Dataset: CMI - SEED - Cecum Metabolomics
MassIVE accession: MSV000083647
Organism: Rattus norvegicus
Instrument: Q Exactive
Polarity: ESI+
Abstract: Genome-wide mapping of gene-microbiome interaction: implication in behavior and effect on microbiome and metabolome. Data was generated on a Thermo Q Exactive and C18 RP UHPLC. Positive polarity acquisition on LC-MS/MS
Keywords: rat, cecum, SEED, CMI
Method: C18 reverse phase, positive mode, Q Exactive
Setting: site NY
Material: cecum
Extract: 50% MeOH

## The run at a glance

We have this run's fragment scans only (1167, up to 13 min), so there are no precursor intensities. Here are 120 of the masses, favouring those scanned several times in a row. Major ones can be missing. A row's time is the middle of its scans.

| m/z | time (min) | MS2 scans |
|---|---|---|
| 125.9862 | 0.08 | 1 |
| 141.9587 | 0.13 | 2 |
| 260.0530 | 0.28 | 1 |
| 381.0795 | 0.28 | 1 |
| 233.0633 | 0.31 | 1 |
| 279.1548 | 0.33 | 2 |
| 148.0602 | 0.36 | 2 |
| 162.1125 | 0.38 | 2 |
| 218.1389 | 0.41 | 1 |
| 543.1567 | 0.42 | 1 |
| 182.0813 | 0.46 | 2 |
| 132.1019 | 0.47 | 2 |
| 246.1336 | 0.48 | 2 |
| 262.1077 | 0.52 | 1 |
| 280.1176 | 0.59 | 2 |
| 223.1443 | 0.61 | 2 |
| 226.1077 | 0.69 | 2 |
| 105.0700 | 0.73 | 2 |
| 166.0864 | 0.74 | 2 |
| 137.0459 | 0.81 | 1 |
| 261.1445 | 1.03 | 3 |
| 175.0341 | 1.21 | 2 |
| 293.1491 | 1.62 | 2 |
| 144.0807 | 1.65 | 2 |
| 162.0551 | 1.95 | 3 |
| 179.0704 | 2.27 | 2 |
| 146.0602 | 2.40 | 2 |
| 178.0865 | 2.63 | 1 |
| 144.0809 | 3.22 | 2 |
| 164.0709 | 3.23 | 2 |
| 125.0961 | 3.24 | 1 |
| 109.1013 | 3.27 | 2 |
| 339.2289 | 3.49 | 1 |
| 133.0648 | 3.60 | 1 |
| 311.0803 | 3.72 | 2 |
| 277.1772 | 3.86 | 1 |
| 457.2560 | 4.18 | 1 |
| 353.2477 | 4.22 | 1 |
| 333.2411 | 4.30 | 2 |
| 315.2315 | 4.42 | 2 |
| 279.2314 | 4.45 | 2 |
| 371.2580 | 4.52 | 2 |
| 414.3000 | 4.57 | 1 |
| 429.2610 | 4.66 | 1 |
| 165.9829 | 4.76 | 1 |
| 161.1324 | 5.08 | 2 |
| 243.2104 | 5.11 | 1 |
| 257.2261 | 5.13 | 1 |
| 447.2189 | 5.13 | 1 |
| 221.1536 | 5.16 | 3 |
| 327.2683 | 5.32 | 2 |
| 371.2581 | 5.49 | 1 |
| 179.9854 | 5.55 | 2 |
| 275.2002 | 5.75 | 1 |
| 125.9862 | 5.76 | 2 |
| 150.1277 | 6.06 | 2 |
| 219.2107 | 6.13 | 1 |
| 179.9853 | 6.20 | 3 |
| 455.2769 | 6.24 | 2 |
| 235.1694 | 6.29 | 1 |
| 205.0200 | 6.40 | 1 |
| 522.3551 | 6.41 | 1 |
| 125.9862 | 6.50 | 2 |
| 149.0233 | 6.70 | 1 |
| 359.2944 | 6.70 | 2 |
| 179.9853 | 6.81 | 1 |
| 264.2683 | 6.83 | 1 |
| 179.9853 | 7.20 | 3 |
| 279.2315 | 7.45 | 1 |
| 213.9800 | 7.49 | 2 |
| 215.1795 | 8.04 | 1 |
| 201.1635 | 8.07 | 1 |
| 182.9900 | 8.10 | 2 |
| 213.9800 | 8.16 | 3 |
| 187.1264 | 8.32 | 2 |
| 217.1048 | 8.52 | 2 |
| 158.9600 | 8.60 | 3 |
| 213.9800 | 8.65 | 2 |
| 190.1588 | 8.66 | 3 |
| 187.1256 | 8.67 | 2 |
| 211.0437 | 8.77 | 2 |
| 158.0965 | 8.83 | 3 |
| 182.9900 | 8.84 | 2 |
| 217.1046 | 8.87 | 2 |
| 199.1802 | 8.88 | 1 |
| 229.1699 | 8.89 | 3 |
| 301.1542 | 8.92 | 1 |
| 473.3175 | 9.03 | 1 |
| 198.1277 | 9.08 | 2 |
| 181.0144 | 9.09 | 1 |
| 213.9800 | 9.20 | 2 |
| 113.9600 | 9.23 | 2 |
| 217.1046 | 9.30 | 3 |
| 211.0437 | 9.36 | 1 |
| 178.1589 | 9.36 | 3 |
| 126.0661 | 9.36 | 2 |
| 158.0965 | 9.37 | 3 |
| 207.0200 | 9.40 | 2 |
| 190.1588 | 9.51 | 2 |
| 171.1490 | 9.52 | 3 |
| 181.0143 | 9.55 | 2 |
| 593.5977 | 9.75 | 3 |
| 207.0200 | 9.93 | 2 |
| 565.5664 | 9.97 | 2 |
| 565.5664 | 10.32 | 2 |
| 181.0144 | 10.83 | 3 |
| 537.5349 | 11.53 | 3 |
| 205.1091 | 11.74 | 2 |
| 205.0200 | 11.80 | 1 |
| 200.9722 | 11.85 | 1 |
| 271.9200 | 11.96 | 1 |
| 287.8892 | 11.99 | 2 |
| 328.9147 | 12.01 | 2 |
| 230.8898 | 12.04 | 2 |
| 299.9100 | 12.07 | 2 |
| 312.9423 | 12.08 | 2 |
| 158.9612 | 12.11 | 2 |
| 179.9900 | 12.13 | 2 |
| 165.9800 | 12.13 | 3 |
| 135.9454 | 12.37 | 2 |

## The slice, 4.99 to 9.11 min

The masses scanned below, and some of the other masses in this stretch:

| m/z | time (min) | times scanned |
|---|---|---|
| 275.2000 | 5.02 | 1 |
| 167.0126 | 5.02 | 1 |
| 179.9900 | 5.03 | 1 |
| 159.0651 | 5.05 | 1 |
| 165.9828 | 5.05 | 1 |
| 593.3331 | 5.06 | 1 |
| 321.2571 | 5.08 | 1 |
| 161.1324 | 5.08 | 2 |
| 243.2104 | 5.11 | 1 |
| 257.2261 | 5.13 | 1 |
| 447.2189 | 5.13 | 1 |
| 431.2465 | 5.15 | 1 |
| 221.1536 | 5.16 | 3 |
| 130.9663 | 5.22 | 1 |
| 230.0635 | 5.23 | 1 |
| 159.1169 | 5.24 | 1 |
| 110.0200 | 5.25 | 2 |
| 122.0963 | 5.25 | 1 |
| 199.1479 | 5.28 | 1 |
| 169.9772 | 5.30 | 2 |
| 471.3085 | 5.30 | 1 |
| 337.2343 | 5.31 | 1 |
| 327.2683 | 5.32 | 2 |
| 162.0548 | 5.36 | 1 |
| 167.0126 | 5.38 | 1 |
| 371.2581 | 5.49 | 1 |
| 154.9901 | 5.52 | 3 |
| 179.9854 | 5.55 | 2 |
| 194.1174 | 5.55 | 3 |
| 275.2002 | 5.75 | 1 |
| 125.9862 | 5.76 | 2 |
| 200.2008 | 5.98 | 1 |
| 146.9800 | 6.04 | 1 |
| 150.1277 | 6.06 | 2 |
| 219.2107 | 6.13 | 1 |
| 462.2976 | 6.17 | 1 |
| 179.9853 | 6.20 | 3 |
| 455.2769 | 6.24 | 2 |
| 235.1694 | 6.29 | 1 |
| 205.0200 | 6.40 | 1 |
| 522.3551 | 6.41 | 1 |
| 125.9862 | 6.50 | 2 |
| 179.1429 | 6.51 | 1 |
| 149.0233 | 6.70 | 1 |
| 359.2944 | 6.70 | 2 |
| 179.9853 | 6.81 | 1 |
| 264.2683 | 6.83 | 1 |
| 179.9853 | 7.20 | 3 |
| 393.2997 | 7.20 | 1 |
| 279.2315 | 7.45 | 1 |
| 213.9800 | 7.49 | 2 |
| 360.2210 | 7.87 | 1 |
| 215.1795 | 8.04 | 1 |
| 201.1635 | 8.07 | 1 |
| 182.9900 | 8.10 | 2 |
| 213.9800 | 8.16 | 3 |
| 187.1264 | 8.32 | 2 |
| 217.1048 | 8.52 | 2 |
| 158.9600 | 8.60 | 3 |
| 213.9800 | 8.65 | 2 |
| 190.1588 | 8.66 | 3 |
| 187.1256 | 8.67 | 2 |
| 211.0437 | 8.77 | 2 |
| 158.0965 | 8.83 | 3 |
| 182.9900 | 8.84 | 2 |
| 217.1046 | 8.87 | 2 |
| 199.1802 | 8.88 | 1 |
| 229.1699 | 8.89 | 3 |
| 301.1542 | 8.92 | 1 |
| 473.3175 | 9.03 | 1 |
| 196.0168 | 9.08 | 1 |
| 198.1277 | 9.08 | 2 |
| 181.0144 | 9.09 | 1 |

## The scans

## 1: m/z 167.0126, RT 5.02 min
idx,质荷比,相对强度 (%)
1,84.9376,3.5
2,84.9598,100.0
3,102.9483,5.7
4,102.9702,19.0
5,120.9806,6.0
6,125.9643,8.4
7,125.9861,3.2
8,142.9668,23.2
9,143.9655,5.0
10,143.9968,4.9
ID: Likely inorganic or metal-containing ion.

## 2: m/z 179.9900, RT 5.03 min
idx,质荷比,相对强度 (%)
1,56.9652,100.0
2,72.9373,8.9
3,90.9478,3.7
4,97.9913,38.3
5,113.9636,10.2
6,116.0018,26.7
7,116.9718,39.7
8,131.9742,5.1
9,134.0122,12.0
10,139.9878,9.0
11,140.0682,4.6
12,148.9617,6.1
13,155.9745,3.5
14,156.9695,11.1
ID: Likely inorganic or metal-containing ion.

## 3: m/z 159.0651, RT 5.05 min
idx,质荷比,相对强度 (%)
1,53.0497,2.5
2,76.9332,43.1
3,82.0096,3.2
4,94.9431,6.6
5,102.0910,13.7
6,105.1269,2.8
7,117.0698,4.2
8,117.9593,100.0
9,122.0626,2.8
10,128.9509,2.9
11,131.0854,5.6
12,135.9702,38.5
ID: Likely inorganic or metal-containing ion.

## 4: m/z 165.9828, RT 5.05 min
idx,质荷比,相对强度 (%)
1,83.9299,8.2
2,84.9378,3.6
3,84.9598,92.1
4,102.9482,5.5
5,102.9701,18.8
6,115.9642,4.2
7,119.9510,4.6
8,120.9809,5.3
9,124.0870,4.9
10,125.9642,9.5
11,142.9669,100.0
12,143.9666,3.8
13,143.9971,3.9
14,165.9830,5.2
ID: Likely inorganic or metal-containing ion.

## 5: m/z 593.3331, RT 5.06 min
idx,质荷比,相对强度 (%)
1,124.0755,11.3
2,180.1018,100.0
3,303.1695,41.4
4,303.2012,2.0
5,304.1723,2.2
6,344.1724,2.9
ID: [M+H]+ of C33H44N4O6; best candidate, uncertain: Urobilinogen, CCC1=C(C)C(Cc2[nH]c(Cc3[nH]c(CC4NC(=O)C(C)=C4CC)c(C)c3CCC(=O)O)c(CCC(=O)O)c2C)NC1=O.
Fragment ions:
- 303.1695 C17H23N2O3+
- 180.1018 C10H14NO2+
- 124.0755 C7H10NO+
Candidates for C33H44N4O6 [M+H]+, with the chance of each:
- Urobilinogen, CCC1=C(C)C(Cc2[nH]c(Cc3[nH]c(CC4NC(=O)C(C)=C4CC)c(C)c3CCC(=O)O)c(CCC(=O)O)c2C)NC1=O 63%
- CCC1=C(C)C(Cc2[nH]c(Cc3[nH]c(CC4NC(=O)C(CC)=C4C)c(C)c3CCC(=O)O)c(CCC(=O)O)c2C)NC1=O 6%
- none of these 31%

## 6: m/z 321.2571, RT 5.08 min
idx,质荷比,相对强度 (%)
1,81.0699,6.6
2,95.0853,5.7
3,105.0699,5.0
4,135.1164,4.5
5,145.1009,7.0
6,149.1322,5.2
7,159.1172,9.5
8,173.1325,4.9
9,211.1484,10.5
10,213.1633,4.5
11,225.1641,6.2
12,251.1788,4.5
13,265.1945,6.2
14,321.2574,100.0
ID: Best ion formula, uncertain: C24H33+. A better scan would help confirm this.
Fragment ions:
- 321.2574 C24H33+ precursor
- 265.1945 C20H25+ (C4H8 lost)
- 251.1788 C19H23+ (C5H10 lost)
- 225.1641 C17H21+ (C7H12 lost)
- 213.1633 C16H21+ (C8H12 lost)
- 211.1484 C16H19+ (C8H14 lost)
- 173.1325 C13H17+ (C11H16 lost)
- 159.1172 C12H15+ (C12H18 lost)
- 149.1322 C11H17+ (C13H16 lost)
- 145.1009 C11H13+ (C13H20 lost)
- 135.1164 C10H15+ (C14H18 lost)
- 105.0699 C8H9+
- 95.0853 C7H11+
- 81.0699 C6H9+
Candidates for C24H36O2 [M+H-2H2O]+, with the chance of each:
- CC12CCC(O)CC1=CC(O)C1C2CCC2(C)C(C3=CCCC3)CCC12 26%
- CC#CC(C)(O)C1CCC2C3CC=C4CC(O)CCC4(C)C3CCC21C 5%
- CC12CCC(C3=CCCC3)CC1=CC(O)C1C2CCC2(C)C(O)CCC12 5%
- C=CCC1(O)CC2C3CC=C4CC(O)CCC4(C)C3CCC2(C)C1=CC 3%
- none of these 61%

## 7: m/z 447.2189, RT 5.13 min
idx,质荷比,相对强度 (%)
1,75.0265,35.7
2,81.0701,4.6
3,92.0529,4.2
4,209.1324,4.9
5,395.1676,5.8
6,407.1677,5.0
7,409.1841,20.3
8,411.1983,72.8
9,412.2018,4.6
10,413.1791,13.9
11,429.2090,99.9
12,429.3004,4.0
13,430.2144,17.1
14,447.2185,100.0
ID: Precursor loses H2O to 429.2090, 2 H2O to 411.1983. Candidate ion formulas, none certain: C25H35O5S+, score 0.78. If C25H35O5S+: assigned product ions: 429.2090 C25H33O4S+, 413.1791 C24H29O4S+, 411.1983 C25H31O3S+, 395.1676 C24H27O3S+, 209.1324 C16H17+, 81.0701 C6H9+, 75.0265 C3H7S+. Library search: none.

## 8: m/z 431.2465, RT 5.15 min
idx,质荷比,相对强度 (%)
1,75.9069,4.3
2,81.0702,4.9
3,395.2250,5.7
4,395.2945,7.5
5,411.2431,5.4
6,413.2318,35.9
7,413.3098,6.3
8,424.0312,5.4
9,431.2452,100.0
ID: Precursor loses 2 H2O to 395.2250. By mass alone: 81.0702 C6H9+. No confident formula. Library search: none.

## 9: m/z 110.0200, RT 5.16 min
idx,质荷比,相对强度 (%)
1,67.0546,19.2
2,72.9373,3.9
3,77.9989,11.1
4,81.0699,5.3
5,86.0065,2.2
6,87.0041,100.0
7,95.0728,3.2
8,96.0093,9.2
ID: Likely inorganic or metal-containing ion. A better scan would help confirm this.

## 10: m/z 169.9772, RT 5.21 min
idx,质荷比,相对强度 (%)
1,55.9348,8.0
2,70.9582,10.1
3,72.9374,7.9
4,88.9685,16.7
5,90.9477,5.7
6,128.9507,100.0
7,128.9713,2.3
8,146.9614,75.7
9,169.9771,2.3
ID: Likely inorganic or metal-containing ion.

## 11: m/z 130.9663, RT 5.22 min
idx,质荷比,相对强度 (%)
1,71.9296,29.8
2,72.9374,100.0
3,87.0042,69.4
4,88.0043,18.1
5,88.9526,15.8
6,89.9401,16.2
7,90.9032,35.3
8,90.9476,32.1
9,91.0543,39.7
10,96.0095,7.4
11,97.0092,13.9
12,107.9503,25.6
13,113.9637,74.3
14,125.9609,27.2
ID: Likely inorganic or metal-containing ion.

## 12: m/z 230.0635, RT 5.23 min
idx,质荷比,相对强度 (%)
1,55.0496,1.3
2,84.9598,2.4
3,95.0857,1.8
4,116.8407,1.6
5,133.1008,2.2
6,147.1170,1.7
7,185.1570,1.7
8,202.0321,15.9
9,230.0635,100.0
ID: The ion is C13H12NOS+. A better scan would help confirm this.
Fragment ions:
- 230.0635 C13H12NOS+ precursor
- 202.0321 C11H8NOS+ (C2H4 lost)
Candidates for C13H11NOS [M+H]+, with the chance of each:
- CCN1C(=O)c2cccc3c(S)ccc1c23 (in silico) 12%
- none of these 88%

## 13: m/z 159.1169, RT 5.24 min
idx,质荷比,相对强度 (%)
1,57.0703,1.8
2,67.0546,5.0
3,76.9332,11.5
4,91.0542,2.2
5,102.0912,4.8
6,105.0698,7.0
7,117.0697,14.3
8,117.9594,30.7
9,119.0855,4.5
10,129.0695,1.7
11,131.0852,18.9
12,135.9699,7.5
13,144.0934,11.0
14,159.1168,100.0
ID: The ion is C12H15+.
Fragment ions:
- 159.1168 C12H15+ precursor
- 144.0934 C11H12+•
- 131.0852 C10H11+ (C2H4 lost)
- 129.0695 C10H9+ (C2H6 lost)
- 119.0855 C9H11+ (C3H4 lost)
- 117.0697 C9H9+ (C3H6 lost)
- 105.0698 C8H9+ (C4H6 lost)
- 91.0542 C7H7+ (C5H8 lost)
- 67.0546 C5H7+ (C7H8 lost)
- 57.0703 C4H9+ (C8H6 lost)

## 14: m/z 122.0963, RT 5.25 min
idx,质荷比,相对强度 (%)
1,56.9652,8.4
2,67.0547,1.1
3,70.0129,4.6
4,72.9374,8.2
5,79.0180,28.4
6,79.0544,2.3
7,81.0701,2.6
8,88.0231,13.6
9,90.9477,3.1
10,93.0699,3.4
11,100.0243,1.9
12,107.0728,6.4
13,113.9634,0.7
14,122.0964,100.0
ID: C8H12N+; most likely C8H11N as [M+H]+. No structure assigned.

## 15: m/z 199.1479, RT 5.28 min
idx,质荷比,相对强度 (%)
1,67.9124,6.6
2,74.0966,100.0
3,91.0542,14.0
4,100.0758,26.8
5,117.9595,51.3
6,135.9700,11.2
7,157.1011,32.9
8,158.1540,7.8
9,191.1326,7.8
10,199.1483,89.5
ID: The ion is C15H19+. A better scan would help confirm this. Much of the strong signal is not assigned to this ion.

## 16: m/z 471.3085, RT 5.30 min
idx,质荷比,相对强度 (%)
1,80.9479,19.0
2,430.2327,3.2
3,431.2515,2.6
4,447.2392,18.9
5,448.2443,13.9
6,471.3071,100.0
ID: Best ion formula, uncertain: C27H44NaO5+. A better scan would help confirm this.

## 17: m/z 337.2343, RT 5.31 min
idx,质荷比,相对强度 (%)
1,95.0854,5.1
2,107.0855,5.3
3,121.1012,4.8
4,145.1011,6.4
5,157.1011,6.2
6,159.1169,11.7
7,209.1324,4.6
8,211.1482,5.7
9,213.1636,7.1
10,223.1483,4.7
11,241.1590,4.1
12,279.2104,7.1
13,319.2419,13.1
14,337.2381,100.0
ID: Best ion formula, uncertain: C20H33O4+.
Fragment ions:
- 337.2381 C20H33O4+ precursor
- 241.1590 C17H21O+
- 223.1483 C17H19+
- 159.1169 C12H15+ (C8H18O4 lost)
- 157.1011 C12H13+
- 145.1011 C11H13+ (C9H20O4 lost)
- 121.1012 C9H13+
- 107.0855 C8H11+
- 95.0854 C7H11+

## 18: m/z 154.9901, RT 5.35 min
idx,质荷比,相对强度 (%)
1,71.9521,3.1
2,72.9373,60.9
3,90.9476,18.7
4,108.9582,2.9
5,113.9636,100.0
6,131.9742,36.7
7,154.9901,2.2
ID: Likely inorganic or metal-containing ion.

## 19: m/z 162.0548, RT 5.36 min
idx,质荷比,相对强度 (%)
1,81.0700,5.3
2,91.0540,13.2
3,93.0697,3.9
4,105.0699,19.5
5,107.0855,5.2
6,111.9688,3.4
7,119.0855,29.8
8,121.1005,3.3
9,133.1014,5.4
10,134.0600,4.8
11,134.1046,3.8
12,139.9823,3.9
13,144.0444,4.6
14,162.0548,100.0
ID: Best ion formula, uncertain: C9H8NO2+.

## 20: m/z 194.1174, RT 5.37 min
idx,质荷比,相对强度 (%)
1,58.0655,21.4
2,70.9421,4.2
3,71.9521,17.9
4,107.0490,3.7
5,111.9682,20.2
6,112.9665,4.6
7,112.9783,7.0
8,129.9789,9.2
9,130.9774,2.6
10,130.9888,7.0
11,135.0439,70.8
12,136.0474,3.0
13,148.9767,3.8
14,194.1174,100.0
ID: C11H16NO2+; most likely C11H16NO2 as [M]+. No structure assigned.
Fragment ions:
- 194.1174 C11H16NO2+ precursor
- 135.0439 C8H7O2+ (C3H9N lost)
- 107.0490 C7H7O+ (C4H9NO lost)
- 58.0655 C3H8N+ (C8H8O2 lost)
Candidates for C11H16NO2 [M]+, with the chance of each:
- (4-carboxyphenyl)methyl-trimethylazanium, C[N+](C)(C)Cc1ccc(C(=O)O)cc1 48%
- (3-carboxyphenyl)methyl-trimethylazanium, C[N+](C)(C)Cc1cccc(C(=O)O)c1 3%
- none of these 49%

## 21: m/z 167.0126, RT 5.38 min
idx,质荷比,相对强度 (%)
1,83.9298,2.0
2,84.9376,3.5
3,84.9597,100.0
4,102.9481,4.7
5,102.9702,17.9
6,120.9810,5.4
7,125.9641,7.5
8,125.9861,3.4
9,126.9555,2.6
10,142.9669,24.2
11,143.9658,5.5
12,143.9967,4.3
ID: Likely inorganic or metal-containing ion.

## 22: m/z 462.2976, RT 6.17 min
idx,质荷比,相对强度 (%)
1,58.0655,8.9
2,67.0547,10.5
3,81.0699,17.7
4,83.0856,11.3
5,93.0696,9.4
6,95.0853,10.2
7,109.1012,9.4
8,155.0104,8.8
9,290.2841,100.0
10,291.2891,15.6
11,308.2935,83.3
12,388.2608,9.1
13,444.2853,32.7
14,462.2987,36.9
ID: Probably LPE O-18:3, C23H44NO6P, as [M+H]+.
Fragment ions:
- 462.2987 C23H45NO6P+ precursor
- 388.2608 C20H39NO4P+ (C3H6O2 lost)
- 308.2935 C20H38NO+ (C3H7O5P lost)
- 290.2841 C20H36N+ (C3H9O6P lost)
- 155.0104 C3H8O5P+
- 109.1012 C8H13+
- 95.0853 C7H11+
- 93.0696 C7H9+
- 83.0856 C6H11+
- 81.0699 C6H9+
- 67.0547 C5H7+
- 58.0655 C3H8N+

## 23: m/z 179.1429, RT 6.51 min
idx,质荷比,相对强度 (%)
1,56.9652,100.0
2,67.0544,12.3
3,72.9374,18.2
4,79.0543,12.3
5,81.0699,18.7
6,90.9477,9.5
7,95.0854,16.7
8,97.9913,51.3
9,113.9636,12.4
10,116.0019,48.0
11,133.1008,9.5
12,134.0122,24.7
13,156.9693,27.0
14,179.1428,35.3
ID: C12H19O+; most likely C12H18O as [M+H]+. No structure assigned. Much of the strong signal is not assigned to this ion.

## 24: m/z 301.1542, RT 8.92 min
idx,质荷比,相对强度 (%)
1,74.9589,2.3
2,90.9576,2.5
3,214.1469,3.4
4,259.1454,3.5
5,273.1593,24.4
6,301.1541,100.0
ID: C17H21N2O3+; most likely C17H20N2O3 as [M+H]+. No structure assigned.
Fragment ions:
- 301.1541 C17H21N2O3+ precursor
- 273.1593 C16H21N2O2+ (CO lost)
- 214.1469 C14H18N2+•

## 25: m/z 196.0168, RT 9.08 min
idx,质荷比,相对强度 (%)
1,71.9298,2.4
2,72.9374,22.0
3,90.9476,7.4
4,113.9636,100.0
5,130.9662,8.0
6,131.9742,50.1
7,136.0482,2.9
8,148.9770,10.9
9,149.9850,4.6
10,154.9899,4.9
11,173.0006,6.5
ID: Likely inorganic or metal-containing ion.

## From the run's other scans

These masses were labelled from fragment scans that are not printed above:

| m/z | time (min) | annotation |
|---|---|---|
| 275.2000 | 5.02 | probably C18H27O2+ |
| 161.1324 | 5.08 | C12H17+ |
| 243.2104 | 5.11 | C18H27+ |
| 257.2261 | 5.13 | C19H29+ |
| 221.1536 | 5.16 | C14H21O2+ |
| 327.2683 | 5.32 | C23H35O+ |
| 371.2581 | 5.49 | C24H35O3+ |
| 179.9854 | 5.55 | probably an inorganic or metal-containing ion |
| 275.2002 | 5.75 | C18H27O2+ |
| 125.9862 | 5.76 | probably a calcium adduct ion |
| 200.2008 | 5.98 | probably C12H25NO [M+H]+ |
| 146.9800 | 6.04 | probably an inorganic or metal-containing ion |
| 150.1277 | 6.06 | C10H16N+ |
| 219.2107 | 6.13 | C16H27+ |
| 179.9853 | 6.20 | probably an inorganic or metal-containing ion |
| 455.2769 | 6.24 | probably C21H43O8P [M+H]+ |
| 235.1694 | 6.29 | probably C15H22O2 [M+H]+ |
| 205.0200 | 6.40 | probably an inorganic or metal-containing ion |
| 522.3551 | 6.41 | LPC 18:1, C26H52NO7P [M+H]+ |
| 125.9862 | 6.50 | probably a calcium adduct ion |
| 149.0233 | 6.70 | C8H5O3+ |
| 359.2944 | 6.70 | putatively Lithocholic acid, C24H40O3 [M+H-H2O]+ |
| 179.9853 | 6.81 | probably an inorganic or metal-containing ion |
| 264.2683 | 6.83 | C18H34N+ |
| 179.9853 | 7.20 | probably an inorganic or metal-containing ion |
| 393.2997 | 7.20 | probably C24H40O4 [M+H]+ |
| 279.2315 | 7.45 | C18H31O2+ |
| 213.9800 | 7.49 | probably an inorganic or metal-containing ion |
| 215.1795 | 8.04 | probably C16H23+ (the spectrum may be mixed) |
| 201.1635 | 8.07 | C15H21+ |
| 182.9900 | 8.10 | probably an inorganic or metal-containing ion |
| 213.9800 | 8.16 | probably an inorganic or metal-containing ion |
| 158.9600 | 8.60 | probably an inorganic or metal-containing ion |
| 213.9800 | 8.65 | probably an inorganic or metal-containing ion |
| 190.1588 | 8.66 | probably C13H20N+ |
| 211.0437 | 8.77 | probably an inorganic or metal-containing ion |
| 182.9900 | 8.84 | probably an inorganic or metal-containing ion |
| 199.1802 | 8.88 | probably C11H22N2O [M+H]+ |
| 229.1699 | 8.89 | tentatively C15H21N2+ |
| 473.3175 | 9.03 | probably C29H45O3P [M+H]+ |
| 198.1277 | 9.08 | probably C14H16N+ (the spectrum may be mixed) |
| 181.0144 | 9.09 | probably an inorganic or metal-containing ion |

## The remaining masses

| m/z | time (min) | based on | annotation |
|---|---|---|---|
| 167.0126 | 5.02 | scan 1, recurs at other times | probably an inorganic or metal-containing ion (perhaps background, or a peak's tail) |
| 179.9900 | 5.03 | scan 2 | probably an inorganic or metal-containing ion |
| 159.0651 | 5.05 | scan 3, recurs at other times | probably an inorganic or metal-containing ion (perhaps background, or a peak's tail) |
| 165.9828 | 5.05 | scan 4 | probably an inorganic or metal-containing ion |
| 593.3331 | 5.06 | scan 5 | tentatively Urobilinogen, C33H44N4O6 [M+H]+ |
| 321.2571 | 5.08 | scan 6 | tentatively C24H33+ |
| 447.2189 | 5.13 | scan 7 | unknown |
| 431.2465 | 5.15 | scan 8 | unknown |
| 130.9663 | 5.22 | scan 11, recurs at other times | probably an inorganic or metal-containing ion (perhaps background, or a peak's tail) |
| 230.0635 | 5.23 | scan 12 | probably C13H12NOS+ |
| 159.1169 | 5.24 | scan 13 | C12H15+ |
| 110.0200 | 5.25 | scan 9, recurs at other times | probably an inorganic or metal-containing ion (perhaps background, or a peak's tail) |
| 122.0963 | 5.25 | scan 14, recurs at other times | probably C8H11N [M+H]+ (perhaps background, or a peak's tail) |
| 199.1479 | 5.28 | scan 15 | probably C15H19+ (the spectrum may be mixed) |
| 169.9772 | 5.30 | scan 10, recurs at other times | probably an inorganic or metal-containing ion (perhaps background, or a peak's tail) |
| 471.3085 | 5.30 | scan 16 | tentatively C27H44NaO5+ |
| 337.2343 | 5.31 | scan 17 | tentatively C20H33O4+ |
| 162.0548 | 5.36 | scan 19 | tentatively C9H8NO2+ |
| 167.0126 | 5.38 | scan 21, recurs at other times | probably an inorganic or metal-containing ion (perhaps background, or a peak's tail) |
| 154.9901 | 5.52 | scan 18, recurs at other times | probably an inorganic or metal-containing ion (perhaps background, or a peak's tail) |
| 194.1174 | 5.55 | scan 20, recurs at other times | probably C11H16NO2 [M]+ (perhaps background, or a peak's tail) |
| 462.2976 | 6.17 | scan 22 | likely LPE O-18:3, C23H44NO6P [M+H]+ |
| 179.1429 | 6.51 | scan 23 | probably C12H18O [M+H]+ (the spectrum may be mixed) |
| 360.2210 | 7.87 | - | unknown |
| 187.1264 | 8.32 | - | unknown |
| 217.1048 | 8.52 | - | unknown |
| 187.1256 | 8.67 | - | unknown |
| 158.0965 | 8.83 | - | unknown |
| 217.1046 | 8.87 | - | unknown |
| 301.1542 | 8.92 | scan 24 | probably C17H20N2O3 [M+H]+ |
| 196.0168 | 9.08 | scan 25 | probably an inorganic or metal-containing ion |